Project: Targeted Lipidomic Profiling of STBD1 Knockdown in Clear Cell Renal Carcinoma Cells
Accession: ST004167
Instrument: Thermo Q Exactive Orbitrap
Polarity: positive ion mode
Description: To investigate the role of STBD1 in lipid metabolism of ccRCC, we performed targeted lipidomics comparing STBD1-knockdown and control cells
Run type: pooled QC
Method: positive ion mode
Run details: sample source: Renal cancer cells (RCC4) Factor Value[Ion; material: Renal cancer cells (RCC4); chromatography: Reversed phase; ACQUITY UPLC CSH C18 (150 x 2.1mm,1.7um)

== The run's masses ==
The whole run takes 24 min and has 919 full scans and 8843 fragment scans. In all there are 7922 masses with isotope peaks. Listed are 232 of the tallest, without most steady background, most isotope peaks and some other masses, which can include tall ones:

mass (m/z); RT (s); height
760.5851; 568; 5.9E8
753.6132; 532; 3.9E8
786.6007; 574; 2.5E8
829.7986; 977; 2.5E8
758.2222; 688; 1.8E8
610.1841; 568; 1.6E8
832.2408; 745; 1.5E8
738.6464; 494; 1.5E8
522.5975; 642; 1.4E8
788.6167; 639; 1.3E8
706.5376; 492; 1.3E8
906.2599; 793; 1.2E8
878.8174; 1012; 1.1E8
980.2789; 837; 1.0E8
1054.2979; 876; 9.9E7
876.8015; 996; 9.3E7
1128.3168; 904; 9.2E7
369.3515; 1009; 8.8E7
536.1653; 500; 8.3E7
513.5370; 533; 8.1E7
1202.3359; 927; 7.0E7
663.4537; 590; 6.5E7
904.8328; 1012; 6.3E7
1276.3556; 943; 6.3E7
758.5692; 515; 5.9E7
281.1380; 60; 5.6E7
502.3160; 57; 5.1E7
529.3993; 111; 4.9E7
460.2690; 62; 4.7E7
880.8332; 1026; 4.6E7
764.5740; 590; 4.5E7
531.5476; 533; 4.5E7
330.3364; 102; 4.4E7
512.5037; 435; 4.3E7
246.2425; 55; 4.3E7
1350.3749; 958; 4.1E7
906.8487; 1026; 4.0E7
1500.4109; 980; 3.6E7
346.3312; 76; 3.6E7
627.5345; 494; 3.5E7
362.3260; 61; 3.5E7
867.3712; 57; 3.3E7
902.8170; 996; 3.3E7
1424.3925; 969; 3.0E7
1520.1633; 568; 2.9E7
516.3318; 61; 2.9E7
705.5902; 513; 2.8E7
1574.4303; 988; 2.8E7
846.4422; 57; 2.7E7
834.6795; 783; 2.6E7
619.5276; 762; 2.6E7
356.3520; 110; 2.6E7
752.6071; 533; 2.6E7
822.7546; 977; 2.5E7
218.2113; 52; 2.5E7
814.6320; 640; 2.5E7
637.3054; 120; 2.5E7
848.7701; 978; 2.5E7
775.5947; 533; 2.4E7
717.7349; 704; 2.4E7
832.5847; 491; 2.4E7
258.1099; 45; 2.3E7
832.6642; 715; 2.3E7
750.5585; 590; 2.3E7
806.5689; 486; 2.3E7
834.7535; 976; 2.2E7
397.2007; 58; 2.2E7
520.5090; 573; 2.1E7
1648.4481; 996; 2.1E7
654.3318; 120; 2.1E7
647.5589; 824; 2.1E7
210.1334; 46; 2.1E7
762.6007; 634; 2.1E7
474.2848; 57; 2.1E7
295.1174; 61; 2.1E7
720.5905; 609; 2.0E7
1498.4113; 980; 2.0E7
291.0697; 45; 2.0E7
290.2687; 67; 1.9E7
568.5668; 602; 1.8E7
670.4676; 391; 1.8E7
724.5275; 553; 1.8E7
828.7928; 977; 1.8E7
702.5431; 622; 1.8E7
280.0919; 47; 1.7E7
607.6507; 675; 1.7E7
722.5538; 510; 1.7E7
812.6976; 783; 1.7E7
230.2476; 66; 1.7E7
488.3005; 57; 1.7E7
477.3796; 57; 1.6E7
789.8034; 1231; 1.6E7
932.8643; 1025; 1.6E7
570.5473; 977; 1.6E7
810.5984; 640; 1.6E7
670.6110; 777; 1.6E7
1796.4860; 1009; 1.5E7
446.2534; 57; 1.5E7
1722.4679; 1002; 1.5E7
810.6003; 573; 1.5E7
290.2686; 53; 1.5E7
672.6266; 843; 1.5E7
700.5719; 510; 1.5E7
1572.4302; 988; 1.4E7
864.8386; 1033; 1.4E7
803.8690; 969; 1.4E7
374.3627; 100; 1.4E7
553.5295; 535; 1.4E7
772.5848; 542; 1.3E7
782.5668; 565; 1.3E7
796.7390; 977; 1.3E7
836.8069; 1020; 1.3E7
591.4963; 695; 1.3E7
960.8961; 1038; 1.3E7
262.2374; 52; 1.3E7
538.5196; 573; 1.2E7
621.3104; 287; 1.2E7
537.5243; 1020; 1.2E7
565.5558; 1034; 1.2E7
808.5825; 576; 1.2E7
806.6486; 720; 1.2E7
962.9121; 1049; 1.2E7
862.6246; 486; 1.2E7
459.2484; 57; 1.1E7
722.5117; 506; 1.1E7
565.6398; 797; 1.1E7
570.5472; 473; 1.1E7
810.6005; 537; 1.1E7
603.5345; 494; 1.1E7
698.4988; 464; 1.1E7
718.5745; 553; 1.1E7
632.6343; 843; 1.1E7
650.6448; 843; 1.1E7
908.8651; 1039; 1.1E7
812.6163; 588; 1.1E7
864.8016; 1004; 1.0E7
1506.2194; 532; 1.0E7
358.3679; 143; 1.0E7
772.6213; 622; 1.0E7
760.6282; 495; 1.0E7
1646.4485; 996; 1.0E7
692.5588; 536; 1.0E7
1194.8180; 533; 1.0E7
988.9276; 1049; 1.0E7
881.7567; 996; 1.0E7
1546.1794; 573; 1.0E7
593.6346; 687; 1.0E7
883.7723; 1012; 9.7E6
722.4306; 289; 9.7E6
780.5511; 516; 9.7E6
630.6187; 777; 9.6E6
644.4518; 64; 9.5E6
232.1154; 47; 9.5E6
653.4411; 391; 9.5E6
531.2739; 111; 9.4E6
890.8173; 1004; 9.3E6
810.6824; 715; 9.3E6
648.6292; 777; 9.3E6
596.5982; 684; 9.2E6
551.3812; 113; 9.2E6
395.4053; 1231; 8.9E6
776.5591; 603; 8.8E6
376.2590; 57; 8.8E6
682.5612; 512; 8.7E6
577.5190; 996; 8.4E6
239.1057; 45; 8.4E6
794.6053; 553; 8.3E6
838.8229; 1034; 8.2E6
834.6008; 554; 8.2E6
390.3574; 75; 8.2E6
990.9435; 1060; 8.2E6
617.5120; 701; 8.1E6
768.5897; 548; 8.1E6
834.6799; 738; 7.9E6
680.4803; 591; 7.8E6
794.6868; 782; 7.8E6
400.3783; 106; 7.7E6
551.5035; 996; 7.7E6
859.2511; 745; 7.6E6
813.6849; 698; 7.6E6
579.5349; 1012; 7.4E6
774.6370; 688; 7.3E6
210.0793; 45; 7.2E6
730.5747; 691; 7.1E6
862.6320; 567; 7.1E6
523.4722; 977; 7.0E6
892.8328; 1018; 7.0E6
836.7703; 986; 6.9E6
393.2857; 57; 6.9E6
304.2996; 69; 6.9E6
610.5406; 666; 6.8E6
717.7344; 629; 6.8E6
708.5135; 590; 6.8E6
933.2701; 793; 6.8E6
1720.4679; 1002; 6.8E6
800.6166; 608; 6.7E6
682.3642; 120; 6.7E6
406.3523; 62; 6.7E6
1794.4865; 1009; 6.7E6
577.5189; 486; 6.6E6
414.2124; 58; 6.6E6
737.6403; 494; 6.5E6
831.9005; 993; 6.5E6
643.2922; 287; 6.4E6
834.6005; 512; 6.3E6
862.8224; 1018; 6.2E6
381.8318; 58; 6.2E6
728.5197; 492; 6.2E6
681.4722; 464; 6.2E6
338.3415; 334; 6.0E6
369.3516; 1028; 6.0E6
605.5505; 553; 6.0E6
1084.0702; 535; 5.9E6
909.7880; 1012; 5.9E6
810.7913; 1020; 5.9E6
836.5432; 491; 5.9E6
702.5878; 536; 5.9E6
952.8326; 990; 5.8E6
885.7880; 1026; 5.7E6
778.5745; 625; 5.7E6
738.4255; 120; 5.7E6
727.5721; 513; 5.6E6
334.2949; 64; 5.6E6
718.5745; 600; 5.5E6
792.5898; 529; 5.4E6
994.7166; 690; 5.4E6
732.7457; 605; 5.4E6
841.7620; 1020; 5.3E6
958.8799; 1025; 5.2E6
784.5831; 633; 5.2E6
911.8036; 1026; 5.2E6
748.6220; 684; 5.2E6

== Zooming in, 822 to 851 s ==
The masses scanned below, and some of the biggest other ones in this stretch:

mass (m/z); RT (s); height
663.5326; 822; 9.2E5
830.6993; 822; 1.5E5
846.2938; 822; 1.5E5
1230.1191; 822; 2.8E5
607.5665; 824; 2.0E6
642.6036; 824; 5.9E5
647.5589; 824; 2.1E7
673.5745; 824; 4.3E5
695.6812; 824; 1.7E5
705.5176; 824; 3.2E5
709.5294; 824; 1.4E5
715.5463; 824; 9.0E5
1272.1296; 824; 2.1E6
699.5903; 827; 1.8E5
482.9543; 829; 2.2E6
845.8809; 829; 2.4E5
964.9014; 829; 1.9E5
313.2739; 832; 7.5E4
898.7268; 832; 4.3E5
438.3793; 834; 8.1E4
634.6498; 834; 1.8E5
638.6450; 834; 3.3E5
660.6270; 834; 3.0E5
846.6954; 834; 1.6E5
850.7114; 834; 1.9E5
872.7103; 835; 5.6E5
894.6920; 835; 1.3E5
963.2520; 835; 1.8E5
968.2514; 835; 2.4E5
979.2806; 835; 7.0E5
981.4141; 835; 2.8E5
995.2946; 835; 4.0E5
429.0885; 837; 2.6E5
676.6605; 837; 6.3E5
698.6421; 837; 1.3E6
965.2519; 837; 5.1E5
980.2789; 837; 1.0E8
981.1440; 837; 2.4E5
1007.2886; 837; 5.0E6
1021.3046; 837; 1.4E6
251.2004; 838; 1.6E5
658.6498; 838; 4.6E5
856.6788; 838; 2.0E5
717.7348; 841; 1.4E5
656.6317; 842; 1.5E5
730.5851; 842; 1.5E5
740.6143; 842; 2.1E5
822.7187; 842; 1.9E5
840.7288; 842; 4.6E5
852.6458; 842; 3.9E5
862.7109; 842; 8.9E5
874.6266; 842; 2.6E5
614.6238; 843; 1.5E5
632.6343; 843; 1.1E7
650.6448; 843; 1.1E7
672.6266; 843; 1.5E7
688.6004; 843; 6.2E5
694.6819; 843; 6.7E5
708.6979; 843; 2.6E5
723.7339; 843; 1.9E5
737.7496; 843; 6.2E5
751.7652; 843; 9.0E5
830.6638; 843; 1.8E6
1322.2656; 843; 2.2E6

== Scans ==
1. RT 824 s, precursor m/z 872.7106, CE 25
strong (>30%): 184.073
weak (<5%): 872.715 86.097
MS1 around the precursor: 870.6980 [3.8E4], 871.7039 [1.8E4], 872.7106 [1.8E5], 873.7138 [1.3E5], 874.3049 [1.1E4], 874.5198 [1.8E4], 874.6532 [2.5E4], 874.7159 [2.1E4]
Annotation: Ion C50H99NO8P+, likely [M+H]+ of C50H98NO8P; structure open. Confidence 1.00. Class: Glycerophospholipids.
Peak assignments: 184.073: C5H15NO4P+ | 872.715: C50H99NO8P+ precursor

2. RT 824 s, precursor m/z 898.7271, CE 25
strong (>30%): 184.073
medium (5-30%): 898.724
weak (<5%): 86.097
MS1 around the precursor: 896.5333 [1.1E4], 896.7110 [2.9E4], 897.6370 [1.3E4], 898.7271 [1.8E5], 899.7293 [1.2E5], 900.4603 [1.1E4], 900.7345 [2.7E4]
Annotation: Ion C52H101NO8P+, likely [M+H]+ of C52H100NO8P; structure open. Confidence 0.99.
Peak assignments: 184.073: C5H15NO4P+ | 898.724: C52H101NO8P+ precursor

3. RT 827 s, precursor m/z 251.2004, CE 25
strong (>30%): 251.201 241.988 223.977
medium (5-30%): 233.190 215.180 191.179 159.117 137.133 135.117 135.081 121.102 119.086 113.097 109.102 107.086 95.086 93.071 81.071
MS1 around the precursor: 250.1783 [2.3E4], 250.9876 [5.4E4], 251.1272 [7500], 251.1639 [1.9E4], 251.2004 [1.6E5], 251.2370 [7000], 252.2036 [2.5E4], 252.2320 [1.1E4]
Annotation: Ion formula C16H27O2+; adduct and structure open.

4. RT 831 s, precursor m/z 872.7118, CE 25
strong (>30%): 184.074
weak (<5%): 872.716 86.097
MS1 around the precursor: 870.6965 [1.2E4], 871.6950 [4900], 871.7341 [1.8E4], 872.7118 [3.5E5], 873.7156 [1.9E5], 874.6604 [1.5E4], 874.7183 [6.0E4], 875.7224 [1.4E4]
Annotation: Ion C50H99NO8P+, likely [M+H]+ of C50H98NO8P; structure open. Confidence 1.00. Class: Glycerophospholipids.
Peak assignments: 184.074: C5H15NO4P+ | 872.716: C50H99NO8P+ precursor

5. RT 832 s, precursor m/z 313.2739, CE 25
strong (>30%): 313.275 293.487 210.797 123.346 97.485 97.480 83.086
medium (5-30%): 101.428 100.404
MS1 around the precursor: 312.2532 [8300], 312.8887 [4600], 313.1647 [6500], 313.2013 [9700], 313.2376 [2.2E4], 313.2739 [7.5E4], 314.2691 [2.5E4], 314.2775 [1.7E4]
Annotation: Ion formula probably C19H37O3+. A better scan would help confirm this. Some main peaks are unassigned, so the spectrum may be mixed.

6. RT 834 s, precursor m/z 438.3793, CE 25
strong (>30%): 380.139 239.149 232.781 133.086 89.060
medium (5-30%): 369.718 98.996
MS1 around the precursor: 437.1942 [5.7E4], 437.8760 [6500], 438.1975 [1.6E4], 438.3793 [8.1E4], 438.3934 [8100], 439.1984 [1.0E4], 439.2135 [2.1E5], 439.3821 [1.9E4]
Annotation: Ion C23H52NO6+, likely [M+NH4]+ of C23H48O6; structure open. Confidence 0.89. Class: Organooxygen compounds.
Candidates for C23H48O6 [M+NH4]+, with the chance of each: 2-[2-[2-[2-(2-tridecoxyethoxy)ethoxy]ethoxy]ethoxy]ethanol, CCCCCCCCCCCCCOCCOCCOCCOCCOCCO 0.15 | CCCCCCCCCCCC(C)OCCOCCOCCOCCOCCO (in silico) 0.05 | something else 0.80
Peak assignments: 239.149: C10H23O6+

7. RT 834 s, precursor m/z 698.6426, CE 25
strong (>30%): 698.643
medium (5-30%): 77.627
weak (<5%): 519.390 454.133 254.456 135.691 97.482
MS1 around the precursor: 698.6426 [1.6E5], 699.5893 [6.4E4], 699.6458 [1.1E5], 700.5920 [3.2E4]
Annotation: Ion formula C44H85NNaO3+; adduct and structure open. Another ion of the same compound would help confirm this.

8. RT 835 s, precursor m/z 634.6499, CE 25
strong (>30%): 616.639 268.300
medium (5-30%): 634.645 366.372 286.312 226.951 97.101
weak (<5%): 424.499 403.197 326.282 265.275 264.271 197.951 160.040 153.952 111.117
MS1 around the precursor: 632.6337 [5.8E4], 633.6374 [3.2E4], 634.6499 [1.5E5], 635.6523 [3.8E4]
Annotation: Ion formula probably C42H84NO2+. A better scan would help confirm this.

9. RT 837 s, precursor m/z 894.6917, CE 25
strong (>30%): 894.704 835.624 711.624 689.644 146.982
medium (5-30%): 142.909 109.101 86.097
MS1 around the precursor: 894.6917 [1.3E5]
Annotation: This mass peaks at the same time as that of scan 1, and together they fit one molecule, C50H98NO8P, as [M+H]+ there and [M+Na]+ here. [M+Na]+ of PC 42:1, C50H98NO8P. Another ion of the same compound would help confirm this. Confidence 0.93.
Peak assignments: 86.097: C5H12N+ | 109.101: C8H13+ | 146.982: C2H5NaO4P+ | 689.644: C43H86NaO4+ | 835.624: C47H89NaO8P+ (C3H9N lost) | 894.704: C50H98NNaO8P+ precursor

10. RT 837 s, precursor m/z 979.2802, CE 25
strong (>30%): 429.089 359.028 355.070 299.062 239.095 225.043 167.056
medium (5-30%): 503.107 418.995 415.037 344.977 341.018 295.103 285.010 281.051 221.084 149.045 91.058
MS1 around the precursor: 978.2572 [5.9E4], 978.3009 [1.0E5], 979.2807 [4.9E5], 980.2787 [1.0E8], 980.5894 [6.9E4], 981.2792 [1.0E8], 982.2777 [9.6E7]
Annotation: Reads as siloxane background ion. Confidence 0.95.

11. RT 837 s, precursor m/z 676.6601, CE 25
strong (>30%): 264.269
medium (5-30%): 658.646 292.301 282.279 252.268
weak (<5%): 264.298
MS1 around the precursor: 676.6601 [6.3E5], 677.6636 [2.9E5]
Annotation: [M+H]+ of Cer 18:1;O2/26:1, C44H85NO3 (rule-based lipid annotation). Double-bond positions are not determined.
Peak assignments: 292.301: C20H38N+

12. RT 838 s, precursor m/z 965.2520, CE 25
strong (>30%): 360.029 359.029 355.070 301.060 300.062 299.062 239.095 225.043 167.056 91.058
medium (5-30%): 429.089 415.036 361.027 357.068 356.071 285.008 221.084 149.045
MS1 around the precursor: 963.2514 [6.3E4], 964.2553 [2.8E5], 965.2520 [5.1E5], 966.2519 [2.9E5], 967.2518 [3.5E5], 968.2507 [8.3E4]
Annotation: Reads as siloxane background ion. Confidence 0.95.

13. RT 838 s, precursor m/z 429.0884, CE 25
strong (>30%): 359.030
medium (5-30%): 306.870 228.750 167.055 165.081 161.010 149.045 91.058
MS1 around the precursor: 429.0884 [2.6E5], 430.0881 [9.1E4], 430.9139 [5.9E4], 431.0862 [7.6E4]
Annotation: Reads as siloxane background ion. Confidence 0.95.

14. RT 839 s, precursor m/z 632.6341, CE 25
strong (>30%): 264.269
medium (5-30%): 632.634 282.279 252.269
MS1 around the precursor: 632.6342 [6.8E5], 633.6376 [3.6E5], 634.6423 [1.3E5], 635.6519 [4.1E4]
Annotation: Ion formula C42H82NO2+; adduct and structure open.

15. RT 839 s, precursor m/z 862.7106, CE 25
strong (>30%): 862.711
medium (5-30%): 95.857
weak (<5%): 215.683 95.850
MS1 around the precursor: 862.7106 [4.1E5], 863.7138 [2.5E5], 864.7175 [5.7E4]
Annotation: Ion formula C50H97NNaO8+; adduct and structure open. Another ion of the same compound would help confirm this.

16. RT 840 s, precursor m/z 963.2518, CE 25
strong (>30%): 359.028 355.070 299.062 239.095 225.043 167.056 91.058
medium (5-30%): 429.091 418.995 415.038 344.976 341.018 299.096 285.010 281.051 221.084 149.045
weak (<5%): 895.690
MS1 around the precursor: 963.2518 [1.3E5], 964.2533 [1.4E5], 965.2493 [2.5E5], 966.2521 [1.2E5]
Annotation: Reads as siloxane background ion. Confidence 0.95.

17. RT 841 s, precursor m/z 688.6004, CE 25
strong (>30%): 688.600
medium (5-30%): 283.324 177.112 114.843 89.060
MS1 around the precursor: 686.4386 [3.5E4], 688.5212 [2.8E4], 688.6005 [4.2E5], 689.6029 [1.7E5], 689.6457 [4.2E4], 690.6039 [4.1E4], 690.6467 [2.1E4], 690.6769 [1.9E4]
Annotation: A weak lead: Cer 42:1;O2, C42H83NO3, [M+K]+. Another ion of the same compound would help confirm this. Confidence 0.58.

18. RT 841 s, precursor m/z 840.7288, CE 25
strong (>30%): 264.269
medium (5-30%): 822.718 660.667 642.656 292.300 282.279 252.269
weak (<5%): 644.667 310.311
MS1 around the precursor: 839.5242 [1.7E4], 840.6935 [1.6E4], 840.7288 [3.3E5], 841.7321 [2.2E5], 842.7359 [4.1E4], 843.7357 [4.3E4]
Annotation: Lipid: HexCer 18:1;O2/26:0 (C50H97NO8, [M+H]+).
Peak assignments: 642.656: C44H84NO+ | 660.667: C44H86NO2+

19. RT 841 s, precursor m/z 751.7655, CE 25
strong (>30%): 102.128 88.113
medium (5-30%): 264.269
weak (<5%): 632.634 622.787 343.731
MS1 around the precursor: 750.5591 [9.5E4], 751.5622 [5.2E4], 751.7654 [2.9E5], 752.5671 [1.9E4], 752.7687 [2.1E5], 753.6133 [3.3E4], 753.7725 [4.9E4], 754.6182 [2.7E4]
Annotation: Ranked ion formulas (unconfirmed): C48H99N2O3+ 0.54. The first would be C48H98N2O3 as [M+H]+. If C48H99N2O3+: assigned ions: 264.269 C18H34N+, 102.128 C6H16N+, 88.113 C5H14N+. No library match.

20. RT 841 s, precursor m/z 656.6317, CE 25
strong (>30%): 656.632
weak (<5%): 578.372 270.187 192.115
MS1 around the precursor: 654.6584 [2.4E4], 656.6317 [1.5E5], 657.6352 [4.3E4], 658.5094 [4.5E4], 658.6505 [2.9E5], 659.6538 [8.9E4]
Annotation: Ion formula probably C42H83NNaO2+. Another ion of the same compound would help confirm this.

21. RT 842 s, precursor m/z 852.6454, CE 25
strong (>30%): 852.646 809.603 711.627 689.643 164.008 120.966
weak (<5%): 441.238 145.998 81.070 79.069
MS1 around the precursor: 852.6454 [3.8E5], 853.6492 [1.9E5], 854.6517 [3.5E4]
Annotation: Ion C47H92NNaO8P+, likely [M+Na]+ of C47H92NO8P; structure open.

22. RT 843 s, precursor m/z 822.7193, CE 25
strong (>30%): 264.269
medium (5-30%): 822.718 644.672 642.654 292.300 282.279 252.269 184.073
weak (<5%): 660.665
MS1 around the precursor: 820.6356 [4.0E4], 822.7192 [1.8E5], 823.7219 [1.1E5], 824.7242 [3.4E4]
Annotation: Comes out with scan 18, and together they fit one molecule, C50H97NO8, as [M+H]+ there and [M+H-H2O]+ here. That would make the ion C50H96NO7+.

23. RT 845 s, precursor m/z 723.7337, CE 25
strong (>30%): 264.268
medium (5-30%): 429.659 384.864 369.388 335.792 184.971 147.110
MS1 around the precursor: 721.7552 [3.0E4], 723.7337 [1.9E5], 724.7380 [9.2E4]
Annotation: Ion formula probably C46H95N2O3+. Some main peaks are unassigned, so the spectrum may be mixed.

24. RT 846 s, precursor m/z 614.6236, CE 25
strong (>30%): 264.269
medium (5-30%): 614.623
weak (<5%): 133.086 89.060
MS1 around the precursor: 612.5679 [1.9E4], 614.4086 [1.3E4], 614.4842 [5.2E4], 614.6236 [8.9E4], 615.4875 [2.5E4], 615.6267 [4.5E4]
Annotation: Ion formula C42H80NO+; adduct and structure open. A better scan would help confirm this.

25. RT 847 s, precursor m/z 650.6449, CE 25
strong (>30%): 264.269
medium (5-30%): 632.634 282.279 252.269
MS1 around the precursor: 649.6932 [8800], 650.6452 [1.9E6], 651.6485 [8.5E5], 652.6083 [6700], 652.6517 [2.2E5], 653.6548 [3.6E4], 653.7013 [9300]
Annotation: Comes out with scan 17, and together they fit one molecule, C42H83NO3, as [M+K]+ there and [M+H]+ here. Cer 18:1;O2/24:0, C42H83NO3, [M+H]+; ceramide by its class-specific fragments.

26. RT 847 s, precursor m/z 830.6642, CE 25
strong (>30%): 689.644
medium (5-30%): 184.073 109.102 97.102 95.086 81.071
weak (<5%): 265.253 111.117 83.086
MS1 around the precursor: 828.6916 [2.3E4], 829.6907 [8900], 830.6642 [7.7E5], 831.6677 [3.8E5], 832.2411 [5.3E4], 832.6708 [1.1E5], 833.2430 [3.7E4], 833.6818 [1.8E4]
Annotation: Appears at about the same time as scan 21, and the two masses fit one molecule, C47H92NO8P, as [M+Na]+ there and [M+H]+ here. So this ion is probably C47H93NO8P+.

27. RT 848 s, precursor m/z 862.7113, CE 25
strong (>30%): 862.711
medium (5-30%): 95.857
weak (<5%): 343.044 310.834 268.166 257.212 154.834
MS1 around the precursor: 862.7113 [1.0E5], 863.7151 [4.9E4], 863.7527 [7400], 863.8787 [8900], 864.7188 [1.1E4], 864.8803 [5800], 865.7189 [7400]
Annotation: Elutes with scan 18, and the two masses fit one molecule, C50H97NO8, as [M+H]+ there and [M+Na]+ here. That would make the ion C50H97NNaO8+.

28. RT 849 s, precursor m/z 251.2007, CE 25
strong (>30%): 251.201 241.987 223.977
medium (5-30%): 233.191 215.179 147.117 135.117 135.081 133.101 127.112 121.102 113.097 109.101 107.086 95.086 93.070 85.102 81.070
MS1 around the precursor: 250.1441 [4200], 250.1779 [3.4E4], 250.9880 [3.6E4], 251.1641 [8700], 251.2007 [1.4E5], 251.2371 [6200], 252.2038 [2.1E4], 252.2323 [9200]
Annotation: Ion formula C16H27O2+; adduct and structure open.

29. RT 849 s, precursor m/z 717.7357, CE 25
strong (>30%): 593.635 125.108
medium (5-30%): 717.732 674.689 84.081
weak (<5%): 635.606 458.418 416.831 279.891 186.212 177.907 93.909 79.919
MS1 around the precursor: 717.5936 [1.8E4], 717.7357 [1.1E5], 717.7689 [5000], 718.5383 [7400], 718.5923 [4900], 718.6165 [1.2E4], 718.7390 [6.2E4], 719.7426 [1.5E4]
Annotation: Fragments with one fitting formula: 125.108 C7H13N2+, 84.081 C5H10N+. No confident formula. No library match.

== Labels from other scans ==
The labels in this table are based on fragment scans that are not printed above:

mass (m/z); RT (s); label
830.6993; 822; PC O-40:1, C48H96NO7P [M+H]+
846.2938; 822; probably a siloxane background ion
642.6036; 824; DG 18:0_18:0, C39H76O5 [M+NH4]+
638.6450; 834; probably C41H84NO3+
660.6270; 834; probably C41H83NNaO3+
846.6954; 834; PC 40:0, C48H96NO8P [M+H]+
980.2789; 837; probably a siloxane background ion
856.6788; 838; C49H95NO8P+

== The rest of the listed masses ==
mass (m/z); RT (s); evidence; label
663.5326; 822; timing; probably [M+K]+ of the molecule that gives 642.6036 (DG 18:0_18:0)
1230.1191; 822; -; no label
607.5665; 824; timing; probably [M+H-H2O]+ of the molecule that gives 642.6036 (DG 18:0_18:0)
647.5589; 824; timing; probably [M+Na]+ of the molecule that gives 642.6036 (DG 18:0_18:0)
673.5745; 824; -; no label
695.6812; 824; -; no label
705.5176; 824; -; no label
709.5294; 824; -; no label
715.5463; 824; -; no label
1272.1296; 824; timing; probably [2M+Na]+ of the molecule that gives 642.6036 (DG 18:0_18:0)
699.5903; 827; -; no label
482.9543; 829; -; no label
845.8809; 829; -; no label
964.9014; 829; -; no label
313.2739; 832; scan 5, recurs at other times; tentatively C19H37O3+ (the spectrum may be mixed) (perhaps background, or a peak's tail)
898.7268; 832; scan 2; probably C52H100NO8P [M+H]+
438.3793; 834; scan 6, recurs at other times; probably C23H48O6 [M+NH4]+ (perhaps background, or a peak's tail)
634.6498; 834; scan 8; tentatively C42H84NO2+
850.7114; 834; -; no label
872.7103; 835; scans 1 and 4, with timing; probably [M+H]+ of the molecule that gives 894.6920 (likely PC 42:1)
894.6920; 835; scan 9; likely PC 42:1, C50H98NO8P [M+Na]+
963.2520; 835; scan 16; probably a siloxane background ion
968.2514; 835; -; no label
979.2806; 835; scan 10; probably a siloxane background ion
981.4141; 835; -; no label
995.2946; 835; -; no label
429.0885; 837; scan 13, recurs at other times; probably a siloxane background ion (perhaps background, or a peak's tail)
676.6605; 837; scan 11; Cer 18:1;O2/26:1, C44H85NO3 [M+H]+
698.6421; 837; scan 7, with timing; probably [M+Na]+ of the molecule that gives 676.6605 (Cer 18:1;O2/26:1)
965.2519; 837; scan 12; probably a siloxane background ion
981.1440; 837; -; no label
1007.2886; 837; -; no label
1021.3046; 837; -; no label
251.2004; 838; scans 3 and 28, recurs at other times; probably C16H27O2+ (perhaps background, or a peak's tail)
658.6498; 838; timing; probably [M+H-H2O]+ of the molecule that gives 676.6605 (Cer 18:1;O2/26:1)
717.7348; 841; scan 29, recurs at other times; no label (perhaps background, or a peak's tail)
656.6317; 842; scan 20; tentatively C42H83NNaO2+
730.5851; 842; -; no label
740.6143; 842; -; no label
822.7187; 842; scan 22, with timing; probably [M+H-H2O]+ of the molecule that gives 840.7288 (HexCer 18:1;O2/26:0)
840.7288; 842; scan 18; HexCer 18:1;O2/26:0, C50H97NO8 [M+H]+
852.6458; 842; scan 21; probably C47H92NO8P [M+Na]+
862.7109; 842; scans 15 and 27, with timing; probably [M+Na]+ of the molecule that gives 840.7288 (HexCer 18:1;O2/26:0)
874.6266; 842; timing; probably [M+2Na-H]+ of the molecule that gives 852.6458 (C47H92NO8P)
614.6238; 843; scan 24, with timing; probably [M+H-2H2O]+ of the molecule that gives 650.6448 (Cer 18:1;O2/24:0)
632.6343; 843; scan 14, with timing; probably [M+H-H2O]+ of the molecule that gives 650.6448 (Cer 18:1;O2/24:0)
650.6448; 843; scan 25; Cer 18:1;O2/24:0, C42H83NO3 [M+H]+
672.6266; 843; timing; probably [M+Na]+ of the molecule that gives 650.6448 (Cer 18:1;O2/24:0)
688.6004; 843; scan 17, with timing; probably [M+K]+ of the molecule that gives 650.6448 (Cer 18:1;O2/24:0)
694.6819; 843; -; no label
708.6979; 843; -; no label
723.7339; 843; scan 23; tentatively C46H95N2O3+ (the spectrum may be mixed)
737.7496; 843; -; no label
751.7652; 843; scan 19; no label
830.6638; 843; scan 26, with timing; probably [M+H]+ of the molecule that gives 852.6458 (C47H92NO8P)
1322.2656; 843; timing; probably [2M+Na]+ of the molecule that gives 650.6448 (Cer 18:1;O2/24:0)

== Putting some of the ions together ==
- At 824 s, 5 masses probably come from one molecule, DG 18:0_18:0 (C39H76O5): 642.6036 [M+NH4]+, 647.5589 [M+Na]+, 663.5326 [M+K]+, 607.5665 [M+H-H2O]+ and 1272.1296 [2M+Na]+.
- At 835 s, 2 masses probably come from one molecule, likely PC 42:1 (C50H98NO8P): 894.6920 [M+Na]+ and 872.7103 [M+H]+.
- At 837 s, 3 masses probably come from one molecule, Cer 18:1;O2/26:1 (C44H85NO3): 676.6605 [M+H]+, 698.6421 [M+Na]+ and 658.6498 [M+H-H2O]+.
- At 842 s, 3 masses probably come from one molecule, HexCer 18:1;O2/26:0 (C50H97NO8): 840.7288 [M+H]+, 862.7109 [M+Na]+ and 822.7187 [M+H-H2O]+.
- At 842 s, 3 masses probably come from one molecule, C47H92NO8P: 852.6458 [M+Na]+, 830.6638 [M+H]+ and 874.6266 [M+2Na-H]+.
- At 843 s, 6 masses probably come from one molecule, Cer 18:1;O2/24:0 (C42H83NO3): 650.6448 [M+H]+, 672.6266 [M+Na]+, 688.6004 [M+K]+, 632.6343 [M+H-H2O]+, 614.6238 [M+H-2H2O]+ and 1322.2656 [2M+Na]+.